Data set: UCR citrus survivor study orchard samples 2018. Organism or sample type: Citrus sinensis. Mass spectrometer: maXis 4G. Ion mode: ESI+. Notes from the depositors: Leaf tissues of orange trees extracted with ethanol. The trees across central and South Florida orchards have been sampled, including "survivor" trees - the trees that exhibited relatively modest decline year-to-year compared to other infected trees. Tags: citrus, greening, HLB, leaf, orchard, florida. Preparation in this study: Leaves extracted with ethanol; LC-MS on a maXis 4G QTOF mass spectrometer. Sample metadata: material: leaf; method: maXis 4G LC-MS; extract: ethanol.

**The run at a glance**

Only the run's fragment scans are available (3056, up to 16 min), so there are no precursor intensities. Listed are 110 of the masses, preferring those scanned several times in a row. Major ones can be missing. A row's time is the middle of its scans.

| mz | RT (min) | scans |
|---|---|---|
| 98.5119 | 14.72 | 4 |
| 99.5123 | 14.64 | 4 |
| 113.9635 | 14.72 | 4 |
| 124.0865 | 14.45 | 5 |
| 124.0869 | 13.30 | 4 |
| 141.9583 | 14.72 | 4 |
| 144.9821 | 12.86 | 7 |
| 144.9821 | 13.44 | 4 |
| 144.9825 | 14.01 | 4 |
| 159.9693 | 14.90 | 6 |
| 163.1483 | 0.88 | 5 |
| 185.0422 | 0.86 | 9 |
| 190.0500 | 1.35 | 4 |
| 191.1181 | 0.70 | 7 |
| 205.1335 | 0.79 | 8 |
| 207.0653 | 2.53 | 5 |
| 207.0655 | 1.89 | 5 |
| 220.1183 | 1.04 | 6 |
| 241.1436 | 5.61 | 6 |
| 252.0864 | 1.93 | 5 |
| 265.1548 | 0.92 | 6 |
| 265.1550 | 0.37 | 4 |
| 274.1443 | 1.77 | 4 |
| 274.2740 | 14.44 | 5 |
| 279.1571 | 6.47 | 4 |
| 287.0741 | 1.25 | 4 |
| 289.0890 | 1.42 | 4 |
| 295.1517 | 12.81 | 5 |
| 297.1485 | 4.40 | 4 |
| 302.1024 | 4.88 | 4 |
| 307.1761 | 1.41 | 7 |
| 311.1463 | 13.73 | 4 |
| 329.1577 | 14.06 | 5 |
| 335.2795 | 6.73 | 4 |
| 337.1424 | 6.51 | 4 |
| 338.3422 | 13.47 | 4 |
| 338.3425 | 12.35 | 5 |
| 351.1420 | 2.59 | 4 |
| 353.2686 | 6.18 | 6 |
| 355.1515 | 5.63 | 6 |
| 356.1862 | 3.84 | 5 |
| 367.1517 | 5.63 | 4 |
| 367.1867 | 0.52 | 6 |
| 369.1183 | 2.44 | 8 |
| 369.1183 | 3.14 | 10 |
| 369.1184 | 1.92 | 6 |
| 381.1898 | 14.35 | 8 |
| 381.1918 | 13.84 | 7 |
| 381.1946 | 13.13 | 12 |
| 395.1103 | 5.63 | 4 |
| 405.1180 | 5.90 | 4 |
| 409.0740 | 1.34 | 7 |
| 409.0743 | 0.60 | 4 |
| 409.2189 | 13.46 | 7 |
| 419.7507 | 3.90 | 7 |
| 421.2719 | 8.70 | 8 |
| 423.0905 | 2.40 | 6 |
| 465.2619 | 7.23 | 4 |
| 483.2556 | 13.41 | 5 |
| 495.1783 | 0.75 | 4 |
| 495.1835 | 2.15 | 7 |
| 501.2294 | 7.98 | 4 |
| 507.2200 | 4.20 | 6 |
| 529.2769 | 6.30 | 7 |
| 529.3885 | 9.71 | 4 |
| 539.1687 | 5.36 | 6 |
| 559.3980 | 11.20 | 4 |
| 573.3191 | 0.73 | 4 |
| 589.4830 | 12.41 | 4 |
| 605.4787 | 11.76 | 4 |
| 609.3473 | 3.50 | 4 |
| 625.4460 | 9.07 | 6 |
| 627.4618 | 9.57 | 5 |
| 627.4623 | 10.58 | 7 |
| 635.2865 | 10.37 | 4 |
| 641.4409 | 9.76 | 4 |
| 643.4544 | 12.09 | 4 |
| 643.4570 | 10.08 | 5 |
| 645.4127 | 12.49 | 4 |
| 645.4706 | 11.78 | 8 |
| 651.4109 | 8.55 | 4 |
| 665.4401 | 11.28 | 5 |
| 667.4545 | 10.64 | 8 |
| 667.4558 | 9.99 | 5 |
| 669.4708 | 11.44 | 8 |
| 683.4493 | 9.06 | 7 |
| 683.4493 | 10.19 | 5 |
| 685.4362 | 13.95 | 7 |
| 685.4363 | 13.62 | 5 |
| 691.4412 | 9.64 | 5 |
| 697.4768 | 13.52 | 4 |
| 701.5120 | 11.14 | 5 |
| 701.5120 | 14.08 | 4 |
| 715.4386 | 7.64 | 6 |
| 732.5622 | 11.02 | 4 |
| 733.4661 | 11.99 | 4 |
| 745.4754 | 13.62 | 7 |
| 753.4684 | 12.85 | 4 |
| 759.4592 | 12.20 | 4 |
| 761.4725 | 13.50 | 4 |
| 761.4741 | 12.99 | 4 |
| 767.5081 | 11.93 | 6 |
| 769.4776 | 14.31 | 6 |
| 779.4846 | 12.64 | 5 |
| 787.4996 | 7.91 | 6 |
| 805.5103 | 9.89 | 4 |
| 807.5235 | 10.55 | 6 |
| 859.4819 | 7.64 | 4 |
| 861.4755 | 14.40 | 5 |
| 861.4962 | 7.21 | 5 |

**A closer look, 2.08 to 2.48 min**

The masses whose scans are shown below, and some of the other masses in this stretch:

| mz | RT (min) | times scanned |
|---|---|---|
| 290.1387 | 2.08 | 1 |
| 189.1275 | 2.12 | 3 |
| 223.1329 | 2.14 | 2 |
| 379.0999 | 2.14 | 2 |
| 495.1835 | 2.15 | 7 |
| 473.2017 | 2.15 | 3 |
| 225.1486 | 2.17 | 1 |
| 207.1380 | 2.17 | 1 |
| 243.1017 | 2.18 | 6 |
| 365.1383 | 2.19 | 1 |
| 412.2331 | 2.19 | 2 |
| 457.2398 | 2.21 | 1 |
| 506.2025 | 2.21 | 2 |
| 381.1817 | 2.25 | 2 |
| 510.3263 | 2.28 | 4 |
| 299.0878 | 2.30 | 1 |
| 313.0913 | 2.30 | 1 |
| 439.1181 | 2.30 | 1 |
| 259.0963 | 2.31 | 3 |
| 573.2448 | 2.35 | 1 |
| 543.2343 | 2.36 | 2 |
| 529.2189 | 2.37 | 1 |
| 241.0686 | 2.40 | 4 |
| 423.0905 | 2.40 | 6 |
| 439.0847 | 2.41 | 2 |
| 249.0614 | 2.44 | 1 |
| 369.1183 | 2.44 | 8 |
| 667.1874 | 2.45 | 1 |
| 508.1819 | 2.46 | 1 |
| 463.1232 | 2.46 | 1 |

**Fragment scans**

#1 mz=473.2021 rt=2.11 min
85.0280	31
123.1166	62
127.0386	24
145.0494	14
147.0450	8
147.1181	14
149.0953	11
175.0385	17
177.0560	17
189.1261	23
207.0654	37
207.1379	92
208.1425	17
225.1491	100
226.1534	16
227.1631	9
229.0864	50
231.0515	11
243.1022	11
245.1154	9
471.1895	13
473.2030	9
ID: Ion C22H33O11+, likely [M+H]+ of C22H32O11; structure open.
Peak assignments:
- m/z 85.0280 C4H5O2+
- m/z 123.1166 C9H15+
- m/z 127.0386 C6H7O3+
- m/z 145.0494 C6H9O4+
- m/z 147.0450 C9H7O2+
- m/z 149.0953 C10H13O+
- m/z 175.0385 C10H7O3+
- m/z 207.0654 C11H11O4+
- m/z 207.1379 C13H19O2+
- m/z 225.1491 C13H21O3+
- m/z 227.1631 C13H23O3+
- m/z 229.0864 C14H13O3+
- m/z 243.1022 C15H15O3+
- m/z 473.2030 C22H33O11+ precursor

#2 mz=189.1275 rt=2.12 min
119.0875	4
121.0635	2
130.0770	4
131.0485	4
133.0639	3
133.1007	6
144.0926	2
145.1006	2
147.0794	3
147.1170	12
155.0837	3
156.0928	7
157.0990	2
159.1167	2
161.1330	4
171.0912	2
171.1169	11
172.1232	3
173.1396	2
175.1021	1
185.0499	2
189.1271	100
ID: Composition C13H17O+; not identified further.
Peak assignments:
- m/z 130.0770 C10H10+•
- m/z 131.0485 C9H7O+ (C4H10 lost)
- m/z 133.0639 C9H9O+ (C4H8 lost)
- m/z 133.1007 C10H13+ (C3H4O lost)
- m/z 144.0926 C11H12+•
- m/z 145.1006 C11H13+ (C2H4O lost)
- m/z 147.1170 C11H15+ (C2H2O lost)
- m/z 156.0928 C12H12+•
- m/z 159.1167 C12H15+ (CH2O lost)
- m/z 161.1330 C12H17+ (CO lost)
- m/z 171.1169 C13H15+ (H2O lost)
- m/z 189.1271 C13H17O+ precursor

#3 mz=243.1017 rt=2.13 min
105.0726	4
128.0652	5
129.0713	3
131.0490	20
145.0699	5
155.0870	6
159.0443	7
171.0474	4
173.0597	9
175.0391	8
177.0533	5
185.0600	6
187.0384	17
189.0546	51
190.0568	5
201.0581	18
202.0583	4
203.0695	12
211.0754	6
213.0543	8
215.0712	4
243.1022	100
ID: Composition C15H15O3+; not identified further.
Peak assignments:
- m/z 131.0490 C9H7O+
- m/z 159.0443 C10H7O2+ (C5H8O lost)
- m/z 173.0597 C11H9O2+ (C4H6O lost)
- m/z 175.0391 C10H7O3+ (C5H8 lost)
- m/z 185.0600 C12H9O2+ (C3H6O lost)
- m/z 187.0384 C11H7O3+ (C4H8 lost)
- m/z 189.0546 C11H9O3+ (C4H6 lost)
- m/z 203.0695 C12H11O3+ (C3H4 lost)
- m/z 211.0754 C14H11O2+ (CH4O lost)
- m/z 213.0543 C13H9O3+ (C2H6 lost)
- m/z 215.0712 C13H11O3+ (C2H4 lost)
- m/z 243.1022 C15H15O3+ precursor

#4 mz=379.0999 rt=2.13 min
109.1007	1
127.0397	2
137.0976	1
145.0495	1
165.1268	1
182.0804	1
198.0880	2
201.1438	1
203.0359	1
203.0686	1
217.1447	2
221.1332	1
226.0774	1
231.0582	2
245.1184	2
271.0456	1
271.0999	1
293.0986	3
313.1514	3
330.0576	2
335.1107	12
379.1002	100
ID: Ion C16H20NaO9+, likely [M+Na]+ of C16H20O9; structure open.
Peak assignments:
- m/z 109.1007 C8H13+
- m/z 127.0397 C6H7O3+
- m/z 145.0495 C6H9O4+
- m/z 165.1268 C11H17O+
- m/z 198.0880 C10H14O4+•
- m/z 203.0686 C10H12NaO3+
- m/z 271.0456 C11H11O8+
- m/z 293.0986 C13H18NaO6+ (C3H2O3 lost)
- m/z 335.1107 C15H20NaO7+ (CO2 lost)
- m/z 379.1002 C16H20NaO9+ precursor

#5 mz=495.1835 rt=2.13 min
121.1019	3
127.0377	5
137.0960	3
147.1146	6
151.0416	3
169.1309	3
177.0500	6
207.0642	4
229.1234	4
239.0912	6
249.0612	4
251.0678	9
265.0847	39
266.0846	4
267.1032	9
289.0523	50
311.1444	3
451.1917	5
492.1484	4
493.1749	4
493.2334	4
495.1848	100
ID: Appears at about the same time as scan 1, and the two masses fit one molecule, C22H32O11, as [M+H]+ there and [M+Na]+ here. That would make the ion C22H32NaO11+.
Peak assignments:
- m/z 121.1019 C9H13+
- m/z 137.0960 C9H13O+
- m/z 207.0642 C11H11O4+
- m/z 229.1234 C15H17O2+
- m/z 239.0912 C12H15O5+
- m/z 249.0612 C9H13O8+
- m/z 289.0523 C9H14NaO9+
- m/z 451.1917 C21H32NaO9+ (CO2 lost)
- m/z 495.1848 C22H32NaO11+ precursor

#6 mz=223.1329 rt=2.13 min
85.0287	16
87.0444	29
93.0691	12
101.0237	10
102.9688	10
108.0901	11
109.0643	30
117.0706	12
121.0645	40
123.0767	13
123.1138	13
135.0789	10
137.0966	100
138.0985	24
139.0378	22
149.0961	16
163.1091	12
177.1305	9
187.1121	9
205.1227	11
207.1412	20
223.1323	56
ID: Ion C13H19O3+, likely [M+H]+ of C13H18O3; structure open.
Peak assignments:
- m/z 85.0287 C4H5O2+
- m/z 87.0444 C4H7O2+
- m/z 93.0691 C7H9+
- m/z 101.0237 C4H5O3+
- m/z 109.0643 C7H9O+
- m/z 117.0706 C9H9+
- m/z 121.0645 C8H9O+
- m/z 137.0966 C9H13O+ (C4H6O2 lost)
- m/z 149.0961 C10H13O+ (C3H6O2 lost)
- m/z 187.1121 C13H15O+ (2 H2O lost)
- m/z 205.1227 C13H17O2+ (H2O lost)
- m/z 223.1323 C13H19O3+ precursor

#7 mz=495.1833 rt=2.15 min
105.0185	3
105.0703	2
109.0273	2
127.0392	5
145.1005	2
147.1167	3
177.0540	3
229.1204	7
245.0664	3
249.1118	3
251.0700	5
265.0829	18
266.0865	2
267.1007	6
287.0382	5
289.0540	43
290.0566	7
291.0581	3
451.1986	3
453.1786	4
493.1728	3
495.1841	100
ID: Comes out with scan 1, and the two masses fit one molecule, C22H32O11, as [M+H]+ there and [M+Na]+ here. So this ion is probably C22H32NaO11+.
Peak assignments:
- m/z 105.0185 C3H5O4+
- m/z 105.0703 C8H9+
- m/z 127.0392 C6H7O3+
- m/z 145.1005 C11H13+
- m/z 147.1167 C11H15+
- m/z 177.0540 C10H9O3+
- m/z 229.1204 C13H18NaO2+
- m/z 245.0664 C10H13O7+
- m/z 249.1118 C14H17O4+
- m/z 251.0700 C16H11O3+
- m/z 267.1007 C17H15O3+
- m/z 495.1841 C22H32NaO11+ precursor

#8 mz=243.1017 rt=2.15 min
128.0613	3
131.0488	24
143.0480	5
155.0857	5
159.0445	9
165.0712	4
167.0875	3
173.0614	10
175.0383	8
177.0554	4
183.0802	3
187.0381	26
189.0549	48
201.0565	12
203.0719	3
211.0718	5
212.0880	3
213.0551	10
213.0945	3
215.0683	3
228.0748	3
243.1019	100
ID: Composition C15H15O3+; not identified further. Class: Coumarins and derivatives.
Peak assignments:
- m/z 131.0488 C9H7O+
- m/z 155.0857 C12H11+ (C3H4O3 lost)
- m/z 159.0445 C10H7O2+ (C5H8O lost)
- m/z 175.0383 C10H7O3+ (C5H8 lost)
- m/z 177.0554 C10H9O3+ (C5H6 lost)
- m/z 183.0802 C13H11O+ (C2H4O2 lost)
- m/z 187.0381 C11H7O3+ (C4H8 lost)
- m/z 189.0549 C11H9O3+ (C4H6 lost)
- m/z 213.0551 C13H9O3+ (C2H6 lost)
- m/z 243.1019 C15H15O3+ precursor

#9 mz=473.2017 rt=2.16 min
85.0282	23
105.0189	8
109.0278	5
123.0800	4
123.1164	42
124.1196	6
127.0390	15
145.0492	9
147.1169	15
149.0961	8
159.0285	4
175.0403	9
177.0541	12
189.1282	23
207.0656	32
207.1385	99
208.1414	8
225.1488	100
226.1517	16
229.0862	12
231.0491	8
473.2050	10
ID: Ion C22H33O11+, likely [M+H]+ of C22H32O11; structure open.
Peak assignments:
- m/z 85.0282 C4H5O2+
- m/z 105.0189 C3H5O4+
- m/z 109.0278 C6H5O2+
- m/z 123.0800 C8H11O+
- m/z 123.1164 C9H15+
- m/z 127.0390 C6H7O3+
- m/z 145.0492 C6H9O4+
- m/z 147.1169 C11H15+
- m/z 149.0961 C10H13O+
- m/z 159.0285 C6H7O5+
- m/z 177.0541 C10H9O3+
- m/z 189.1282 C13H17O+
- m/z 207.0656 C11H11O4+
- m/z 207.1385 C13H19O2+
- m/z 225.1488 C13H21O3+
- m/z 229.0862 C14H13O3+
- m/z 231.0491 C9H11O7+
- m/z 473.2050 C22H33O11+ precursor

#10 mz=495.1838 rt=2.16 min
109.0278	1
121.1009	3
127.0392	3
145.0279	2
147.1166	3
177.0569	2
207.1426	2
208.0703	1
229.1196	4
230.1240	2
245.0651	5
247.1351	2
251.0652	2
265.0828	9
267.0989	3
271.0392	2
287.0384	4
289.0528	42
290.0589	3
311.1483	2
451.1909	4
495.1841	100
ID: Elutes with scan 1, and the two masses fit one molecule, C22H32O11, as [M+H]+ there and [M+Na]+ here. That would make the ion C22H32NaO11+.
Peak assignments:
- m/z 121.1009 C9H13+
- m/z 127.0392 C6H7O3+
- m/z 145.0279 C9H5O2+
- m/z 147.1166 C11H15+
- m/z 229.1196 C13H18NaO2+
- m/z 245.0651 C10H13O7+
- m/z 267.0989 C15H16NaO3+
- m/z 289.0528 C9H14NaO9+
- m/z 311.1483 C16H23O6+

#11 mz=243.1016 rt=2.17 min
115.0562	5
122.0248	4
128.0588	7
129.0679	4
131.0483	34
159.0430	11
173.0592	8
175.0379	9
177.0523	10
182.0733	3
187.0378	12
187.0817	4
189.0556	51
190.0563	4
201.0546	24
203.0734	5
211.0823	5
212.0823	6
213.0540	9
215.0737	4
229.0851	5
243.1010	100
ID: Composition C15H15O3+; not identified further. Class: Coumarins and derivatives.
Peak assignments:
- m/z 131.0483 C9H7O+
- m/z 173.0592 C11H9O2+ (C4H6O lost)
- m/z 175.0379 C10H7O3+ (C5H8 lost)
- m/z 189.0556 C11H9O3+ (C4H6 lost)
- m/z 201.0546 C12H9O3+ (C3H6 lost)
- m/z 212.0823 C14H12O2+•
- m/z 213.0540 C13H9O3+ (C2H6 lost)
- m/z 229.0851 C14H13O3+ (CH2 lost)
- m/z 243.1010 C15H15O3+ precursor

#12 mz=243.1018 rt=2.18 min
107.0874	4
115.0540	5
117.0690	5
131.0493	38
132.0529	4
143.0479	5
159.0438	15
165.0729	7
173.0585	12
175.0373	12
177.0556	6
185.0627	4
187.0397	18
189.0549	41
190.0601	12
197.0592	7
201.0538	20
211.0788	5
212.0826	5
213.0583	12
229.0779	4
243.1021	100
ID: Composition C15H15O3+; not identified further.
Peak assignments:
- m/z 115.0540 C9H7+
- m/z 117.0690 C9H9+
- m/z 131.0493 C9H7O+
- m/z 159.0438 C10H7O2+ (C5H8O lost)
- m/z 177.0556 C10H9O3+ (C5H6 lost)
- m/z 187.0397 C11H7O3+ (C4H8 lost)
- m/z 189.0549 C11H9O3+ (C4H6 lost)
- m/z 197.0592 C13H9O2+ (C2H6O lost)
- m/z 201.0538 C12H9O3+ (C3H6 lost)
- m/z 212.0826 C14H12O2+•
- m/z 243.1021 C15H15O3+ precursor

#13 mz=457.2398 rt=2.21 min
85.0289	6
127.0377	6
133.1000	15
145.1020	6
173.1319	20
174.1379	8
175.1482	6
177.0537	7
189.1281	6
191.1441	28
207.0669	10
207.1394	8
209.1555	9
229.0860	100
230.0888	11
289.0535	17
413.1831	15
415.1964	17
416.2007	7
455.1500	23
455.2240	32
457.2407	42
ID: Small ions: 173.1319 C13H17+, 145.1020 C11H13+, 85.0289 C4H5O2+.

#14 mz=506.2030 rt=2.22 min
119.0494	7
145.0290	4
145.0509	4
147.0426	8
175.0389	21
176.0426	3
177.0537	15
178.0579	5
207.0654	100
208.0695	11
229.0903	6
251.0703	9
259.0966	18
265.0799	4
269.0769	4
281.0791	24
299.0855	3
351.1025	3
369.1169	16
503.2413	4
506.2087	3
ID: Composition C25H32NO10+; not identified further.
Peak assignments:
- m/z 119.0494 C8H7O+
- m/z 145.0290 C9H5O2+
- m/z 175.0389 C10H7O3+
- m/z 177.0537 C10H9O3+
- m/z 207.0654 C11H11O4+
- m/z 251.0703 C16H11O3+
- m/z 259.0966 C15H15O4+
- m/z 281.0791 C17H13O4+
- m/z 369.1169 C17H21O9+

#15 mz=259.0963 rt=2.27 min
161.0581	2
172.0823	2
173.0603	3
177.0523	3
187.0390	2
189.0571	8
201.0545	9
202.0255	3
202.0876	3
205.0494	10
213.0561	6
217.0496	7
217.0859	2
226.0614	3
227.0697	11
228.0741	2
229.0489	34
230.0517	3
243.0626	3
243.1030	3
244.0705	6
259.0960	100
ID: Composition C15H15O4+; not identified further. Class: Coumarins and derivatives.
Peak assignments:
- m/z 173.0603 C11H9O2+ (C4H6O2 lost)
- m/z 187.0390 C11H7O3+ (C4H8O lost)
- m/z 201.0545 C12H9O3+ (C3H6O lost)
- m/z 205.0494 C11H9O4+ (C4H6 lost)
- m/z 217.0496 C12H9O4+ (C3H6 lost)
- m/z 217.0859 C13H13O3+ (C2H2O lost)
- m/z 227.0697 C14H11O3+ (CH4O lost)
- m/z 229.0489 C13H9O4+ (C2H6 lost)
- m/z 259.0960 C15H15O4+ precursor

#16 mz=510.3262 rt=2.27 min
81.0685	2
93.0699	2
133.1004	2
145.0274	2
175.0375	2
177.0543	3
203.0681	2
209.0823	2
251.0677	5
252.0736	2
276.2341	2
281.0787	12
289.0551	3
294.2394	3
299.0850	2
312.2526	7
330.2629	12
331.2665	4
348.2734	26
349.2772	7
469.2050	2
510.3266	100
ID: Composition C24H48NO10+; not identified further.
Peak assignments:
- m/z 93.0699 C7H9+
- m/z 133.1004 C10H13+
- m/z 145.0274 C9H5O2+
- m/z 177.0543 C10H9O3+
- m/z 312.2526 C18H34NO3+
- m/z 330.2629 C18H36NO4+
- m/z 348.2734 C18H38NO5+
- m/z 510.3266 C24H48NO10+ precursor

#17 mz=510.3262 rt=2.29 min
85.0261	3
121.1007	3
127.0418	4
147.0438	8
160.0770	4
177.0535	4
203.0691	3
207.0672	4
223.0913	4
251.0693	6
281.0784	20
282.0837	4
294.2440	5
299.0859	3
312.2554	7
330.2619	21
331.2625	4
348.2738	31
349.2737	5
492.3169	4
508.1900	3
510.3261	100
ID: Composition C24H48NO10+; not identified further. A better scan would help confirm this.
Peak assignments:
- m/z 121.1007 C9H13+
- m/z 127.0418 C9H5N+•
- m/z 147.0438 C9H7O2+
- m/z 177.0535 C10H9O3+
- m/z 203.0691 C12H11O3+
- m/z 207.0672 C14H9NO+•
- m/z 330.2619 C18H36NO4+
- m/z 348.2738 C18H38NO5+
- m/z 349.2737 C22H37O3+
- m/z 492.3169 C24H46NO9+ (H2O lost)
- m/z 510.3261 C24H48NO10+ precursor

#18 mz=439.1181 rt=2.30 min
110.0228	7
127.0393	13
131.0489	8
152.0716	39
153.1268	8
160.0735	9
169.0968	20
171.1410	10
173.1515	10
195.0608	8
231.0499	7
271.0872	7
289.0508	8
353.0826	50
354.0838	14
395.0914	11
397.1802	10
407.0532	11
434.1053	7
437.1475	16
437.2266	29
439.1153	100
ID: Small ions: 127.0393 C6H7O3+, 110.0228 C5H4NO2+.

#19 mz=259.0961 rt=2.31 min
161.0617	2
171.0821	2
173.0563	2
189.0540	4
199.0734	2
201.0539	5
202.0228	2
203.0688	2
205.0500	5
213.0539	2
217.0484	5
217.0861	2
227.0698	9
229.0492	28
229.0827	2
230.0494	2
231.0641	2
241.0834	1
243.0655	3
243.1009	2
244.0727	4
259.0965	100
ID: Composition C15H15O4+; not identified further.
Peak assignments:
- m/z 189.0540 C11H9O3+ (C4H6O lost)
- m/z 201.0539 C12H9O3+ (C3H6O lost)
- m/z 205.0500 C11H9O4+ (C4H6 lost)
- m/z 213.0539 C13H9O3+ (C2H6O lost)
- m/z 217.0484 C12H9O4+ (C3H6 lost)
- m/z 217.0861 C13H13O3+ (C2H2O lost)
- m/z 227.0698 C14H11O3+ (CH4O lost)
- m/z 229.0492 C13H9O4+ (C2H6 lost)
- m/z 231.0641 C13H11O4+ (C2H4 lost)
- m/z 243.0655 C14H11O4+ (CH4 lost)
- m/z 244.0727 C14H12O4+•
- m/z 259.0965 C15H15O4+ precursor

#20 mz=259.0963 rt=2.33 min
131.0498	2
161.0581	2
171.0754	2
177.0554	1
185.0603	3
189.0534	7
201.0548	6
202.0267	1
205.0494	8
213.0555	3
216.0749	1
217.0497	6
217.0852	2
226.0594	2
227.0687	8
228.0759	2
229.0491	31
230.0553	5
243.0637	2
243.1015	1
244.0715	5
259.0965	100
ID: Composition C15H15O4+; not identified further.
Peak assignments:
- m/z 131.0498 C9H7O+
- m/z 177.0554 C10H9O3+ (C5H6O lost)
- m/z 185.0603 C12H9O2+ (C3H6O2 lost)
- m/z 201.0548 C12H9O3+ (C3H6O lost)
- m/z 205.0494 C11H9O4+ (C4H6 lost)
- m/z 213.0555 C13H9O3+ (C2H6O lost)
- m/z 217.0497 C12H9O4+ (C3H6 lost)
- m/z 217.0852 C13H13O3+ (C2H2O lost)
- m/z 229.0491 C13H9O4+ (C2H6 lost)
- m/z 243.0637 C14H11O4+ (CH4 lost)
- m/z 244.0715 C14H12O4+•
- m/z 259.0965 C15H15O4+ precursor

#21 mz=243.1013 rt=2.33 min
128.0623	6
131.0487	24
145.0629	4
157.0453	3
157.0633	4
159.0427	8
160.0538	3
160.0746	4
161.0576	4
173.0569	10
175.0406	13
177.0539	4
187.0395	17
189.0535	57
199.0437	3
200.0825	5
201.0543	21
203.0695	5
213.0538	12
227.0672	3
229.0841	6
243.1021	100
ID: Composition C15H15O3+; not identified further.
Peak assignments:
- m/z 128.0623 C10H8+•
- m/z 131.0487 C9H7O+
- m/z 177.0539 C10H9O3+ (C5H6 lost)
- m/z 187.0395 C11H7O3+ (C4H8 lost)
- m/z 189.0535 C11H9O3+ (C4H6 lost)
- m/z 201.0543 C12H9O3+ (C3H6 lost)
- m/z 203.0695 C12H11O3+ (C3H4 lost)
- m/z 213.0538 C13H9O3+ (C2H6 lost)
- m/z 243.1021 C15H15O3+ precursor

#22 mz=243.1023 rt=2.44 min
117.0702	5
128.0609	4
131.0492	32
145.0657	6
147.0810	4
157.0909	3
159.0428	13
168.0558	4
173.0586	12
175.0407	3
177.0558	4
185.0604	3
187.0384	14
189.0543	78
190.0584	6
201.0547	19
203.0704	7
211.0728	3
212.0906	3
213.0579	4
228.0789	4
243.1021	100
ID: Composition C15H15O3+; not identified further. Class: Coumarins and derivatives.
Peak assignments:
- m/z 117.0702 C9H9+
- m/z 131.0492 C9H7O+
- m/z 145.0657 C10H9O+ (C5H6O2 lost)
- m/z 147.0810 C10H11O+ (C5H4O2 lost)
- m/z 185.0604 C12H9O2+ (C3H6O lost)
- m/z 187.0384 C11H7O3+ (C4H8 lost)
- m/z 189.0543 C11H9O3+ (C4H6 lost)
- m/z 201.0547 C12H9O3+ (C3H6 lost)
- m/z 203.0704 C12H11O3+ (C3H4 lost)
- m/z 243.1021 C15H15O3+ precursor

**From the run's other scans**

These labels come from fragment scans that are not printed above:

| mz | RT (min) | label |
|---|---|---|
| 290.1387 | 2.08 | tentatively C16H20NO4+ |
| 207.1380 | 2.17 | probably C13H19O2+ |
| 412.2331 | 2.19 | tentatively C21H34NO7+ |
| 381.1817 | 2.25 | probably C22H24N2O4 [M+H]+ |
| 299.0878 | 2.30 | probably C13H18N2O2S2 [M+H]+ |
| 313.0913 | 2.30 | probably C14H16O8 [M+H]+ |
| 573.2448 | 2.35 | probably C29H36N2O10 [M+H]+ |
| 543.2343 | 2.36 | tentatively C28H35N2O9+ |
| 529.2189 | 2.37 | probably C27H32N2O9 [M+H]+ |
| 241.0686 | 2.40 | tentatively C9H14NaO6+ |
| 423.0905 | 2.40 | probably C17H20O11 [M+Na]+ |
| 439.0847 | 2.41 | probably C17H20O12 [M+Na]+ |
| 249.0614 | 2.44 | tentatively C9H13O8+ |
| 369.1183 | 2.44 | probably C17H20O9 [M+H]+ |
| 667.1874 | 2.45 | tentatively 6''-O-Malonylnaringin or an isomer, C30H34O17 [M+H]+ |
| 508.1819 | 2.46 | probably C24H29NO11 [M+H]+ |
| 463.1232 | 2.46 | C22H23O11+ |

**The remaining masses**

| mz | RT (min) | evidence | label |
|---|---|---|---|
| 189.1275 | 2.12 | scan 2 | C13H17O+ |
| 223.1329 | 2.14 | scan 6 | probably C13H18O3 [M+H]+ |
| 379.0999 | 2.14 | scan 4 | probably C16H20O9 [M+Na]+ |
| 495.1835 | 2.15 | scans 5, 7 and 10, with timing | probably [M+Na]+ of the molecule that gives 473.2017 (C22H32O11) |
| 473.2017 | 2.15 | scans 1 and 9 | probably C22H32O11 [M+H]+ |
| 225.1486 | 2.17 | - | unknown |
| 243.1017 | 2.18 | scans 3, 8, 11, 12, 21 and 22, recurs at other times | C15H15O3+ (perhaps background, or a peak's tail) |
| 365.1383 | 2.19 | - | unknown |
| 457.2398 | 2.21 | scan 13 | unknown |
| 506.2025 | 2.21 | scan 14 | C25H32NO10+ |
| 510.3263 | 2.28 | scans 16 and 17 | C24H48NO10+ |
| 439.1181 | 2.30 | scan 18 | unknown |
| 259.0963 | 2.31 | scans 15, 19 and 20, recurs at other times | C15H15O4+ (perhaps background, or a peak's tail) |

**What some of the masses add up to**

- At 2.15 min, 2 masses probably come from one molecule, C22H32O11: 473.2017 [M+H]+ and 495.1835 [M+Na]+.